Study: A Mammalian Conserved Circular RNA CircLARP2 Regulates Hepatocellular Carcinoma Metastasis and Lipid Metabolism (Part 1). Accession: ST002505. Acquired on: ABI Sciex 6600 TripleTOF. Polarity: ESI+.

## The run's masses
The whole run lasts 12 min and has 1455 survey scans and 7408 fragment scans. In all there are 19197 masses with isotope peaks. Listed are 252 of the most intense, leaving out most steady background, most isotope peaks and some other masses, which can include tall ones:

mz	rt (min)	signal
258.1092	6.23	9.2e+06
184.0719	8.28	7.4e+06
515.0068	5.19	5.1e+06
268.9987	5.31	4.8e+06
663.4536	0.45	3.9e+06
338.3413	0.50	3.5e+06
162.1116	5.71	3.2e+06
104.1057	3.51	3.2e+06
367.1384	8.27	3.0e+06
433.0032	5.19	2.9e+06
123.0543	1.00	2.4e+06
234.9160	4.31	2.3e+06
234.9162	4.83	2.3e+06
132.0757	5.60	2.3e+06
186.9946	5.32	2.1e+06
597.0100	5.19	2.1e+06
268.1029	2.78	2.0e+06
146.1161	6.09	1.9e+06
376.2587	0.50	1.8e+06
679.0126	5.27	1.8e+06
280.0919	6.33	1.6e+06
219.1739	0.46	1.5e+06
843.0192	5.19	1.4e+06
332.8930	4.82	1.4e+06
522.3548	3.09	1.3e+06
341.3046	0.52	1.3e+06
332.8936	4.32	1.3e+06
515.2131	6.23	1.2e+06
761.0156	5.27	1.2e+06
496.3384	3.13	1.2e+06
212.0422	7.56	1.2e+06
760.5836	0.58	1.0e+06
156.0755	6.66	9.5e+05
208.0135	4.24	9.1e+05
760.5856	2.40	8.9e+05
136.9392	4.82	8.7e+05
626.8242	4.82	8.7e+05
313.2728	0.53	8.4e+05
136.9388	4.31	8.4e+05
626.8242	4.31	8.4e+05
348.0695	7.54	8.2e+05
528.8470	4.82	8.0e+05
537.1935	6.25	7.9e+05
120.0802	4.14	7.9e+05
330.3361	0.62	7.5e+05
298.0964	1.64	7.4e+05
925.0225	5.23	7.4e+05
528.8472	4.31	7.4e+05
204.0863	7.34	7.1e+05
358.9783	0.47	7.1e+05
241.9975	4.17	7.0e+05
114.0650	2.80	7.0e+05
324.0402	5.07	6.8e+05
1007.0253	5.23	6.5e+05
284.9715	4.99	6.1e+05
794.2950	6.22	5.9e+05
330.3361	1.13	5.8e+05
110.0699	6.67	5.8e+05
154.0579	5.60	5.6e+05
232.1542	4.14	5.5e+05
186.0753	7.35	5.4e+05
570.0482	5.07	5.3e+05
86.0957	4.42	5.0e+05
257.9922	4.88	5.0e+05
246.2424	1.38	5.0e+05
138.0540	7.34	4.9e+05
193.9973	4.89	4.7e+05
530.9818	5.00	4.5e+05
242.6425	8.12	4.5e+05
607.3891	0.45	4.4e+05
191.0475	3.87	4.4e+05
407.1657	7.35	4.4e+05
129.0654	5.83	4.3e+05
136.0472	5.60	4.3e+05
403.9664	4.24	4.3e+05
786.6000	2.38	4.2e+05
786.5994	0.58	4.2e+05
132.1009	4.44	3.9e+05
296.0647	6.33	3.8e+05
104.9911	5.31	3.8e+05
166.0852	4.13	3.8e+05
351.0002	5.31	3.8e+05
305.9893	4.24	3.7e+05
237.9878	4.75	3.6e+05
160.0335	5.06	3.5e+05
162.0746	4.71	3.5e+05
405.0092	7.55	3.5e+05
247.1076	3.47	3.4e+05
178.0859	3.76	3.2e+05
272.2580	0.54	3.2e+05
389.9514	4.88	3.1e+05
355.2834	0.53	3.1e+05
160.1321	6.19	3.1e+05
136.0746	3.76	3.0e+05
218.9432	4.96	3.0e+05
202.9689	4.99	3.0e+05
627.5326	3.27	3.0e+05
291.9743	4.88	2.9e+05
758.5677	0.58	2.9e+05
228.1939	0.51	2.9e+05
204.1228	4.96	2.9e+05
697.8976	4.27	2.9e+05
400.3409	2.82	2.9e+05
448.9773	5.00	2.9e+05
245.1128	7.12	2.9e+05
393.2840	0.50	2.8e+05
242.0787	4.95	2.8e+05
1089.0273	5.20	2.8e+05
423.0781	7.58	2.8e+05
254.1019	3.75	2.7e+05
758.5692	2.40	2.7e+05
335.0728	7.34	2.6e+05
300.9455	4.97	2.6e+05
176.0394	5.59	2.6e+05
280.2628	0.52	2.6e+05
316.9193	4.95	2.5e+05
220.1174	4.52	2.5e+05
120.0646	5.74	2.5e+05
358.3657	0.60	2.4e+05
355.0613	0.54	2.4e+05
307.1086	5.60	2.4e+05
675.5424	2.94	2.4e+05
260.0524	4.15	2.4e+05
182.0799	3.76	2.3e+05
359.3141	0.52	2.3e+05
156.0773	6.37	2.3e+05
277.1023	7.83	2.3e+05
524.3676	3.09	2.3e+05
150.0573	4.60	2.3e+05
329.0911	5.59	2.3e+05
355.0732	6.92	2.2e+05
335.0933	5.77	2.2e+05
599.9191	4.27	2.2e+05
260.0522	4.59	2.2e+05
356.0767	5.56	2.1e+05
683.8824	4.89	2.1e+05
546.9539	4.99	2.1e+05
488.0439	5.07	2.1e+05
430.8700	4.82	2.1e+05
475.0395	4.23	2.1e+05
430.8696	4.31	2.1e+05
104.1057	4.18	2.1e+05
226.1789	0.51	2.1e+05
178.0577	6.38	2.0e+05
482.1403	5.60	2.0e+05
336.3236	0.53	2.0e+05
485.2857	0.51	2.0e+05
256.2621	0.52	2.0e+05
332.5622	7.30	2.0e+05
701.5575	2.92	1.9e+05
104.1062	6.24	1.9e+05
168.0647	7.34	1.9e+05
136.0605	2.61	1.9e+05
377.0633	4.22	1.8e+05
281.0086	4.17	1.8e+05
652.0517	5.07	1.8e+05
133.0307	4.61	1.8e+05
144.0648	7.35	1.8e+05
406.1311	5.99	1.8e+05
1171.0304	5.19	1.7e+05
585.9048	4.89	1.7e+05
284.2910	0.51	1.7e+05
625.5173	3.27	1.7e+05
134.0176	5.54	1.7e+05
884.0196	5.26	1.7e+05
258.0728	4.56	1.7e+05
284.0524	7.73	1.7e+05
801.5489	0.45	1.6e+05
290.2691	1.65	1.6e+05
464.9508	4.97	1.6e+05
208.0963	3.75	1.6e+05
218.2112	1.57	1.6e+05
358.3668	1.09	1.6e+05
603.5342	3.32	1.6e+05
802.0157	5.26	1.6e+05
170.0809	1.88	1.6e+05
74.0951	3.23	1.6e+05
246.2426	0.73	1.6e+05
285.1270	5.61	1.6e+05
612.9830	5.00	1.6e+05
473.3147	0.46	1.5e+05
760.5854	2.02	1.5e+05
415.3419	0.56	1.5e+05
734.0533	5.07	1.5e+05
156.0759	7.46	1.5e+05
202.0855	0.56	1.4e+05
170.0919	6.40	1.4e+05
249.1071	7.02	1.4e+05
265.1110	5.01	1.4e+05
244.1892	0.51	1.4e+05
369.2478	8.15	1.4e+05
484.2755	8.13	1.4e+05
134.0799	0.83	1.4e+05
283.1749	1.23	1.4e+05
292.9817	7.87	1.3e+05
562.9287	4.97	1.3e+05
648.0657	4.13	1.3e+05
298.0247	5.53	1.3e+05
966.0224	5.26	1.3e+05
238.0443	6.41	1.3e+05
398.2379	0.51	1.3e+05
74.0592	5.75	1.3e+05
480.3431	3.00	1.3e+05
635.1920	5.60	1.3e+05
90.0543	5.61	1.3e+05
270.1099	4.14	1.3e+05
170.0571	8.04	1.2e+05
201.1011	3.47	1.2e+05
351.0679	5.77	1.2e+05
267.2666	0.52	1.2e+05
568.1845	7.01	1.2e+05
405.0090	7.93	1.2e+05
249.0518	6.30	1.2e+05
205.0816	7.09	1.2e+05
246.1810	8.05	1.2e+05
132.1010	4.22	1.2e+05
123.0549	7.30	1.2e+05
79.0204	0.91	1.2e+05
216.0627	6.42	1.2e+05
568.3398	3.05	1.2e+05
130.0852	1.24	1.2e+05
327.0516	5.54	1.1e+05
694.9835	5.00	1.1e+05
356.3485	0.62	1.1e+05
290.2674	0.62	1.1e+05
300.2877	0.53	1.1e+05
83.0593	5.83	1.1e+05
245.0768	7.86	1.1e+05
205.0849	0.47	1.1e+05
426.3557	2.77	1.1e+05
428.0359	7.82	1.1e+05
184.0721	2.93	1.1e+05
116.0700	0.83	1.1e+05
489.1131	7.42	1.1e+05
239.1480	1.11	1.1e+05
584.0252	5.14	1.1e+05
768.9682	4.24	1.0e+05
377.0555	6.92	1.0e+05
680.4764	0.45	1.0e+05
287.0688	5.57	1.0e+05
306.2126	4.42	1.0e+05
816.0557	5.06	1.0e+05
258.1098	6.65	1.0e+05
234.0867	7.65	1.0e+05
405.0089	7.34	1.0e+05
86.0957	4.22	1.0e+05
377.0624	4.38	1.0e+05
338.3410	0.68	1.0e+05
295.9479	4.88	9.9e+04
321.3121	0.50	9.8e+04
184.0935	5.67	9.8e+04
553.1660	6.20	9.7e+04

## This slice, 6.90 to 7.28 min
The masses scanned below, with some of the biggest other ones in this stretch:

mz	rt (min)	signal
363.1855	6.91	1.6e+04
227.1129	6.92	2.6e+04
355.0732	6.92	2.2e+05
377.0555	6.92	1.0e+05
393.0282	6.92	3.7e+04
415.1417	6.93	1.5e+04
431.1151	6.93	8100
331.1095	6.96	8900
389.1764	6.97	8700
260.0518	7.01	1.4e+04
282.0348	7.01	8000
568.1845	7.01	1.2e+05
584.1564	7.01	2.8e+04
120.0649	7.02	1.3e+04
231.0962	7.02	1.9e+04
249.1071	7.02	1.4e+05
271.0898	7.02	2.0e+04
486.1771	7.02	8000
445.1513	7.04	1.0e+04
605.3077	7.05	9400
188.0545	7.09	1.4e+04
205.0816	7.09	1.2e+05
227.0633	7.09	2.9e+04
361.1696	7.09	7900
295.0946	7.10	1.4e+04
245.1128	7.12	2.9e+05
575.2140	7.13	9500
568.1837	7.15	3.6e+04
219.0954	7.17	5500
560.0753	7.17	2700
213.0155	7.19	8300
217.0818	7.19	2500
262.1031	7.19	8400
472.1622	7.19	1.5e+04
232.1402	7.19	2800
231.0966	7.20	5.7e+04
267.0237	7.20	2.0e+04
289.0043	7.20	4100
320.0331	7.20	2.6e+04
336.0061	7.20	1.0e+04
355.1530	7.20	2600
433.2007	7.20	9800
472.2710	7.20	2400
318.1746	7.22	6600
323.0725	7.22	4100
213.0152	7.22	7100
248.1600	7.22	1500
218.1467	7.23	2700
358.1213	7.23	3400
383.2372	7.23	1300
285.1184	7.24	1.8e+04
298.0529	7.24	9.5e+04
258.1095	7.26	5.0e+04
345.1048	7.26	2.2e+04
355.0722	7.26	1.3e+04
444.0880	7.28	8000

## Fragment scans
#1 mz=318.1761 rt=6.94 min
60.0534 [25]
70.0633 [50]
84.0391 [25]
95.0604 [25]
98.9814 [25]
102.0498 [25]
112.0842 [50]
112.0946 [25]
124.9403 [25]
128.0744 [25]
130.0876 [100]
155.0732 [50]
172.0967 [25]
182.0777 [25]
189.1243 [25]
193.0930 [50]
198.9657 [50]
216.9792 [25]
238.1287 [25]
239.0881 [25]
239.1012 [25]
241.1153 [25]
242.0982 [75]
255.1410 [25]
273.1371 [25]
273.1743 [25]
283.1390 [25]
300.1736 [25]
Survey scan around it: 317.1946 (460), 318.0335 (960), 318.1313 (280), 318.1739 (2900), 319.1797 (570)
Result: Neutral losses: H2O + NH3 to 283.1390. Low-mass fragments fit 95.0604 C5H7N2+. Formula: undetermined. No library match.

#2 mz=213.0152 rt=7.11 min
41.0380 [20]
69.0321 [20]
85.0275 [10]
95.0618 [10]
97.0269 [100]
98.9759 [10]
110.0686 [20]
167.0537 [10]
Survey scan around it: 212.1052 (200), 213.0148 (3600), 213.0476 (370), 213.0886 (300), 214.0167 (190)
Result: The ion is C5H10O7P+.
Annotated peaks: 41.0380 C3H5+ loss of C2H5O7P; 69.0321 C4H5O+ loss of CH5O6P; 85.0275 C4H5O2+ loss of CH5O5P; 97.0269 C5H5O2+

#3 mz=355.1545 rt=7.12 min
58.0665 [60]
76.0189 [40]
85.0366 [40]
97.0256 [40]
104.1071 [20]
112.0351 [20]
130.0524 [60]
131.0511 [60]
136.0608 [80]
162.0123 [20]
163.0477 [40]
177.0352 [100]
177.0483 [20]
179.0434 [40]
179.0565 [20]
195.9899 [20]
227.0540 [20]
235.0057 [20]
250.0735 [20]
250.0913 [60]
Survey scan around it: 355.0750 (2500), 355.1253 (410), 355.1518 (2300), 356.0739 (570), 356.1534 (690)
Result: The ion is C14H23N6O3S+.
Annotated peaks: 104.1071 C5H14NO+; 136.0608 C5H6N5+; 162.0123 C7H4N3S+ loss of C7H19N3O3; 177.0483 C9H9N2S+ loss of C5H14N4O3; 179.0565 C7H7N4O2+ loss of C7H16N2OS; 250.0735 C10H12N5OS+ loss of C4H11NO2

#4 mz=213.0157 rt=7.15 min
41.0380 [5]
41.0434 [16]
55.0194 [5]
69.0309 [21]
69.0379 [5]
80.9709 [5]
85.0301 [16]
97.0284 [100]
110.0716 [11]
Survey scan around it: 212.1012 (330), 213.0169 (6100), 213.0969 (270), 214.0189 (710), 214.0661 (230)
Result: The ion is C5H10O7P+.
Annotated peaks: 41.0380 C3H5+ loss of C2H5O7P; 97.0284 C5H5O2+

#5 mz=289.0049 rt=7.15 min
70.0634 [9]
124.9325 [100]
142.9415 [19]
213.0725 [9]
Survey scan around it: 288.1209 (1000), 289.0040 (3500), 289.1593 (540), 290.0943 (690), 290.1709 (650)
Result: Reads as inorganic or metal-containing ion.

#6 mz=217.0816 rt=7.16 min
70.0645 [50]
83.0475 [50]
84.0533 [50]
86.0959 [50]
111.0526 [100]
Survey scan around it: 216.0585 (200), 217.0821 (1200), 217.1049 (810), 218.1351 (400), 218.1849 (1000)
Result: Ion formula probably C8H13N2O5+. Another ion of the same compound would help confirm this.
Annotated peaks: 70.0645 C4H8N+ loss of C4H5NO5; 83.0475 C5H7O+ loss of C3H6N2O4; 86.0959 C5H12N+ loss of C3HNO5

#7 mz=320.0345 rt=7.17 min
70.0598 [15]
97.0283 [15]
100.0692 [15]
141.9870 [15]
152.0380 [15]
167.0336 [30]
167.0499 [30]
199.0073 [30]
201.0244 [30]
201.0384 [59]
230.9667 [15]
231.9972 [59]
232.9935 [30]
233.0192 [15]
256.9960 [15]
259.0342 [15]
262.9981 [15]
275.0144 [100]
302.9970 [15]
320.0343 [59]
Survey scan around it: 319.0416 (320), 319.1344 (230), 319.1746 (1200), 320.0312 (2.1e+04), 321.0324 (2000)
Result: Ion formula probably C8H15N3NaO5S2+. Another ion of the same compound would help confirm this.
Annotated peaks: 97.0283 C5H5O2+; 152.0380 C4H10NO3S+ loss of C4H5N2NaO2S; 167.0499 C7H12NaOS+ loss of CH3N3O4S; 201.0244 C5H13O4S2+ loss of C3H2N3NaO; 233.0192 C5H10N2NaO5S+ loss of C3H5NS; 259.0342 C7H12N2NaO5S+ loss of CH3NS; 275.0144 C7H12N2NaO4S2+ loss of CH3NO; 320.0343 C8H15N3NaO5S2+ (precursor)

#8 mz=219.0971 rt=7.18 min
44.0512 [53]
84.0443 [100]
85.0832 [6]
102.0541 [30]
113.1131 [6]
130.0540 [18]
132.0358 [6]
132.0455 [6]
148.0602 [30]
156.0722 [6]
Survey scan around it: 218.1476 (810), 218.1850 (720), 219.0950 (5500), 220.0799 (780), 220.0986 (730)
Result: Likely CC(NC(=O)CCC(N)C(=O)O)C(=O)O (C8H14N2O5, [M+H]+). Likely class: Carboxylic acids and derivatives.
Annotated peaks: 84.0443 C4H6NO+ loss of C4H9NO4; 102.0541 C4H8NO2+ from *CCC(N)C(=O)O; 148.0602 C5H10NO4+ loss of C3H5NO
Chance of each structure for C8H14N2O5 [M+H]+: CC(NC(=O)CCC(N)C(=O)O)C(=O)O 0.75; none of these 0.25

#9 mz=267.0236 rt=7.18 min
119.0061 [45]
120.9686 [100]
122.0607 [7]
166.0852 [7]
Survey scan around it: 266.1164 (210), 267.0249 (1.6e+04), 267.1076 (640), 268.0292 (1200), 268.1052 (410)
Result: The ion is C6H13NaO8P+. Another ion of the same compound would help confirm this.
Annotated peaks: 120.9686 C2H2O4P+

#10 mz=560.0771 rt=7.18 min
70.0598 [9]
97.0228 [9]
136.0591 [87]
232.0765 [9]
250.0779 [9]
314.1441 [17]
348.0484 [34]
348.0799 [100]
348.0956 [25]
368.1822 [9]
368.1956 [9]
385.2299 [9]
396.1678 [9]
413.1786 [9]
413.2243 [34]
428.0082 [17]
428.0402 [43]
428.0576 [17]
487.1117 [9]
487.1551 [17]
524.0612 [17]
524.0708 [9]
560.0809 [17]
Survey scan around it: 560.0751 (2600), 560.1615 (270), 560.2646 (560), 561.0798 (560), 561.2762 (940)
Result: Ion formula probably C15H24N5O14P2+.
Annotated peaks: 136.0591 C4H10NO4+; 560.0809 C15H24N5O14P2+ (precursor)

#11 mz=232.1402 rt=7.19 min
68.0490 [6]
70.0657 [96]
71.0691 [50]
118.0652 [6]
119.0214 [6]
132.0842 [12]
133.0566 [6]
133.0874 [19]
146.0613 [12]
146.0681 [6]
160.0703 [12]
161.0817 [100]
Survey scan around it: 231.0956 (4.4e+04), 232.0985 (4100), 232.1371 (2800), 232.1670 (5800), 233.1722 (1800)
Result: Formula: undetermined. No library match.

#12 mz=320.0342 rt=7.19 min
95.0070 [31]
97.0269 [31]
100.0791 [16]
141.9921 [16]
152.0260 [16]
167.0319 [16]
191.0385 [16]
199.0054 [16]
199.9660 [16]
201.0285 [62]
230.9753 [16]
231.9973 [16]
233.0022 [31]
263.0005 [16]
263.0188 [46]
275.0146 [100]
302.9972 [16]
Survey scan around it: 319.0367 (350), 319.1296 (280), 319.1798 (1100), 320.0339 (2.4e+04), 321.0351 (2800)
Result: Ion formula probably C8H15N3NaO5S2+. Another ion of the same compound would help confirm this.
Annotated peaks: 141.9921 C3H5NNaO2S+ loss of C5H10N2O3S; 191.0385 C7H11O4S+ loss of CH4N3NaOS; 199.9660 C3H6NO5S2+ loss of C5H9N2Na; 201.0285 C5H10N2NaO3S+ loss of C3H5NO2S; 230.9753 C6H8NaO4S2+ loss of C2H7N3O; 233.0022 C5H10N2NaO3S2+ loss of C3H5NO2; 263.0005 C7H12NaO5S2+ loss of CH3N3; 275.0146 C7H12N2NaO4S2+ loss of CH3NO

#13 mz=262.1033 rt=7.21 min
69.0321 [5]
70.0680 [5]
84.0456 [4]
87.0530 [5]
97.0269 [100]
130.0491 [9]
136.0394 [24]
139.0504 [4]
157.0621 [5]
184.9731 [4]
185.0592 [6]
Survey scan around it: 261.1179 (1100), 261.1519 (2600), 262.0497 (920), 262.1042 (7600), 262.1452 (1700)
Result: Likely formula C9H15N3O6 ([M+H]+, ion C9H16N3O6+). A better scan would help confirm this.
Annotated peaks: 130.0491 C5H8NO3+ loss of C4H8N2O3; 136.0394 C7H6NO2+
Chance of each structure for C9H15N3O6 [M+H]+: NC(CCC(=O)NCC(=O)NCC(=O)O)C(=O)O 0.17; none of these 0.83

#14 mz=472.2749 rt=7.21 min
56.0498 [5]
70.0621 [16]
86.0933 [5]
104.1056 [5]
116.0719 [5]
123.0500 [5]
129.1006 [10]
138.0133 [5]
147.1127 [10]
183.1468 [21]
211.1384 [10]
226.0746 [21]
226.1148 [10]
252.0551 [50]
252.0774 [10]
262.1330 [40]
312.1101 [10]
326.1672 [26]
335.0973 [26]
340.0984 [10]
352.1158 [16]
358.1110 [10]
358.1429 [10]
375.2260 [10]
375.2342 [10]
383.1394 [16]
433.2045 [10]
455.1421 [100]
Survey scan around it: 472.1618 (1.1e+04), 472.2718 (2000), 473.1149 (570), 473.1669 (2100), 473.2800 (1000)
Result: Low-mass fragments fit 104.1056 C5H14NO+, 56.0498 C3H6N+. Formula: undetermined. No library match. The spectrum may be mixed.

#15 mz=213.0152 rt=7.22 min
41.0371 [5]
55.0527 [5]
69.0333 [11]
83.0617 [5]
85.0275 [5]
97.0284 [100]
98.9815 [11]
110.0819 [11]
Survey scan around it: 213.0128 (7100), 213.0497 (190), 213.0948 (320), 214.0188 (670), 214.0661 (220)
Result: The ion is C5H10O7P+.
Annotated peaks: 41.0371 C3H5+ loss of C2H5O7P; 55.0527 C4H7+ loss of CH3O7P; 69.0333 C4H5O+ loss of CH5O6P; 85.0275 C4H5O2+ loss of CH5O5P; 97.0284 C5H5O2+

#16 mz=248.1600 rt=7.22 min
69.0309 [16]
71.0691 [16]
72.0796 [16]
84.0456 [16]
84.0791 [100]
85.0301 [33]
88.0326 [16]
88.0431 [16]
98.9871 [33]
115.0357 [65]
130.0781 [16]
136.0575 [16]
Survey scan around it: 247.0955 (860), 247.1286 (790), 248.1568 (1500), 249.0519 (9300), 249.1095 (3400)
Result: Low-mass fragments fit 84.0456 C4H6NO+, 72.0796 C4H10N+. Formula: undetermined. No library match.

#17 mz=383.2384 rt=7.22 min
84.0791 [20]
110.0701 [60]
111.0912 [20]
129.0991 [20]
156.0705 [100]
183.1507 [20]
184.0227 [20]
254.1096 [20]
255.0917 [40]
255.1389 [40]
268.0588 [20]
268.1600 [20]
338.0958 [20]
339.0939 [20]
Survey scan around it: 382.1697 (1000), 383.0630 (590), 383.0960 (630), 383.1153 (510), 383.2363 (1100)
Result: The ion is C17H31N6O4+. A better scan would help confirm this. The spectrum may be mixed.

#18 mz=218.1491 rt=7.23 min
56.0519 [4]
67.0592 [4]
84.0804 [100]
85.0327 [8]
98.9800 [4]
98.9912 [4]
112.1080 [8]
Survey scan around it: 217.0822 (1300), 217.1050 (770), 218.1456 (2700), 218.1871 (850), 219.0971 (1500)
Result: Ion formula probably C9H20N3O3+.
Annotated peaks: 84.0804 C5H10N+ loss of C4H10N2O3

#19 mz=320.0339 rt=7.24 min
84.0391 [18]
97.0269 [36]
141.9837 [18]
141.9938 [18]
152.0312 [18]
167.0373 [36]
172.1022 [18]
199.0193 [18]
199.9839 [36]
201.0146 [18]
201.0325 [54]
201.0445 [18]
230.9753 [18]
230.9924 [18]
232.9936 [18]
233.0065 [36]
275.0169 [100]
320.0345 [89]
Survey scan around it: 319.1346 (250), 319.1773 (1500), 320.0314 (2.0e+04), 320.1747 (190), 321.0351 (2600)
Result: The ion is C8H15N3NaO5S2+. Another ion of the same compound would help confirm this.
Annotated peaks: 141.9938 C3H5NNaO2S+ loss of C5H10N2O3S; 167.0373 C5H11O4S+ loss of C3H4N3NaOS; 199.0193 C4H11N2O3S2+ loss of C4H4NNaO2; 199.9839 C7H6NO2S2+; 201.0146 C7H9N2OS2+; 201.0325 C7H9N2O3S+; 230.9753 C6H8NaO4S2+ loss of C2H7N3O; 320.0345 C8H15N3NaO5S2+ (precursor)

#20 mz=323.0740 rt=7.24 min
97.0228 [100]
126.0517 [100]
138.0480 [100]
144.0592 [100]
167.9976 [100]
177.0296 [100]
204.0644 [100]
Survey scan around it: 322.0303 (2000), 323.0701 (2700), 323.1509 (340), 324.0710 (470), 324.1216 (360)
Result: The ion is C11H16KN4O5+. Another ion of the same compound would help confirm this.

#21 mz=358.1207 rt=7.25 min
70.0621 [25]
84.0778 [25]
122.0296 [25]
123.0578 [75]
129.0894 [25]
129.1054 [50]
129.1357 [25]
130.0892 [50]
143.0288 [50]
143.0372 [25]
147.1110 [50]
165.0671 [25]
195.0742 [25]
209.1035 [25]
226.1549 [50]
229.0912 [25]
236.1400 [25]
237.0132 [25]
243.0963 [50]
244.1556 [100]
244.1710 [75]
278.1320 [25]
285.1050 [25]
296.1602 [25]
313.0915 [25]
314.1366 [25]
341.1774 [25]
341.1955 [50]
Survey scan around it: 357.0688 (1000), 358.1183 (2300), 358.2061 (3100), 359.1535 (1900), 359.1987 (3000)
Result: Ion formula probably C12H21N3NaO8+. A better scan would help confirm this. Some main peaks are unassigned, so the spectrum may be mixed. The spectrum may be mixed.

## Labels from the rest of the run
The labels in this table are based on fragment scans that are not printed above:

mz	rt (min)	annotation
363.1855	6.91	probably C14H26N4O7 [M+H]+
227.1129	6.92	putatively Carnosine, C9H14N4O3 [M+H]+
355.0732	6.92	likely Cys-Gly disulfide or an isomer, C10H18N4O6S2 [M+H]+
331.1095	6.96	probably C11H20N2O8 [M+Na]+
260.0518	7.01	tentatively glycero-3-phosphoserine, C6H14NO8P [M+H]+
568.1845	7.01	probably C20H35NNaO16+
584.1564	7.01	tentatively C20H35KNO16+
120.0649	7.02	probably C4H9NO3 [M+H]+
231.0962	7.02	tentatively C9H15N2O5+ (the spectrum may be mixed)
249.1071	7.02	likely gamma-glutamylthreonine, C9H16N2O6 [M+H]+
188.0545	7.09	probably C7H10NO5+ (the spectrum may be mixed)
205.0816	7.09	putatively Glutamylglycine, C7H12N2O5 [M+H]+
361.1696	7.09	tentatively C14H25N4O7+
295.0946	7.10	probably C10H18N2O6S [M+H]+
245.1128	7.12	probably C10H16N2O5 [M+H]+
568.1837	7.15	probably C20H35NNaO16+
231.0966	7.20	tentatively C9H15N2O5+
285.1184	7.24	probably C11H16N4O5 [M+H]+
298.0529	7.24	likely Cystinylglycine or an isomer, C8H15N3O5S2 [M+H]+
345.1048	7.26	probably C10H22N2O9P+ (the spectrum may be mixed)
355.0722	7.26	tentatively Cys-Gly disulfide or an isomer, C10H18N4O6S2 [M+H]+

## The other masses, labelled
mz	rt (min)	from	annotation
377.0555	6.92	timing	probably [M+Na]+ of the molecule that gives 355.0732 (likely Cys-Gly disulfide or an isomer)
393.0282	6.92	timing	probably [M+K]+ of the molecule that gives 355.0732 (likely Cys-Gly disulfide or an isomer)
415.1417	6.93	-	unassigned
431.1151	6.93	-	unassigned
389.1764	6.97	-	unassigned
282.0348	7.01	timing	probably [M+Na]+ of the molecule that gives 260.0518 (tentatively glycero-3-phosphoserine)
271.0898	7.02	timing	probably [M+Na]+ of the molecule that gives 249.1071 (likely gamma-glutamylthreonine)
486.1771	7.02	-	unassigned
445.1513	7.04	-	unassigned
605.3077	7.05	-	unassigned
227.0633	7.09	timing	probably [M+Na]+ of the molecule that gives 205.0816 (putatively Glutamylglycine)
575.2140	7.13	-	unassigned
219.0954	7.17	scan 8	likely CC(NC(=O)CCC(N)C(=O)O)C(=O)O, C8H14N2O5 [M+H]+
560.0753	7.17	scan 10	tentatively C15H24N5O14P2+
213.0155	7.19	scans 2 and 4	C5H10O7P+
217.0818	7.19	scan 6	tentatively C8H13N2O5+
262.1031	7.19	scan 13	probably C9H15N3O6 [M+H]+
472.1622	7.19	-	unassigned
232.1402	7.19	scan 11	unassigned
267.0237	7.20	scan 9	probably C6H13NaO8P+
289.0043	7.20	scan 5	probably an inorganic or metal-containing ion
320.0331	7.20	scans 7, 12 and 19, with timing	probably [M+Na]+ of the molecule that gives 298.0529 (likely Cystinylglycine or an isomer)
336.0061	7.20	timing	probably [M+K]+ of the molecule that gives 298.0529 (likely Cystinylglycine or an isomer)
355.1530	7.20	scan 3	C14H23N6O3S+
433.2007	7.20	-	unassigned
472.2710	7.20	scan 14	unassigned
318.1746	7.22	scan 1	unassigned
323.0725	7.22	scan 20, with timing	probably [M+K]+ of the molecule that gives 285.1184 (C11H16N4O5)
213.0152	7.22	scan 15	C5H10O7P+
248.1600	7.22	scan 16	unassigned
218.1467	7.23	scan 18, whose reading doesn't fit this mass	unassigned
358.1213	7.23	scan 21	tentatively C12H21N3NaO8+ (the spectrum may be mixed)
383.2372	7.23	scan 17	probably C17H31N6O4+ (the spectrum may be mixed)
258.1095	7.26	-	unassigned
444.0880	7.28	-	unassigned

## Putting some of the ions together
- At 6.92 min, 3 masses probably come from one molecule, likely Cys-Gly disulfide or an isomer (C10H18N4O6S2): 355.0732 [M+H]+, 377.0555 [M+Na]+ and 393.0282 [M+K]+.
- At 7.01 min, 2 masses probably come from one molecule, tentatively glycero-3-phosphoserine (C6H14NO8P): 260.0518 [M+H]+ and 282.0348 [M+Na]+.
- At 7.02 min, 2 masses probably come from one molecule, likely gamma-glutamylthreonine (C9H16N2O6): 249.1071 [M+H]+ and 271.0898 [M+Na]+.
- At 7.09 min, 2 masses probably come from one molecule, putatively Glutamylglycine (C7H12N2O5): 205.0816 [M+H]+ and 227.0633 [M+Na]+.
- At 7.24 min, 3 masses probably come from one molecule, likely Cystinylglycine or an isomer (C8H15N3O5S2): 298.0529 [M+H]+, 320.0331 [M+Na]+ and 336.0061 [M+K]+.
- At 7.24 min, 2 masses probably come from one molecule, C11H16N4O5: 285.1184 [M+H]+ and 323.0725 [M+K]+.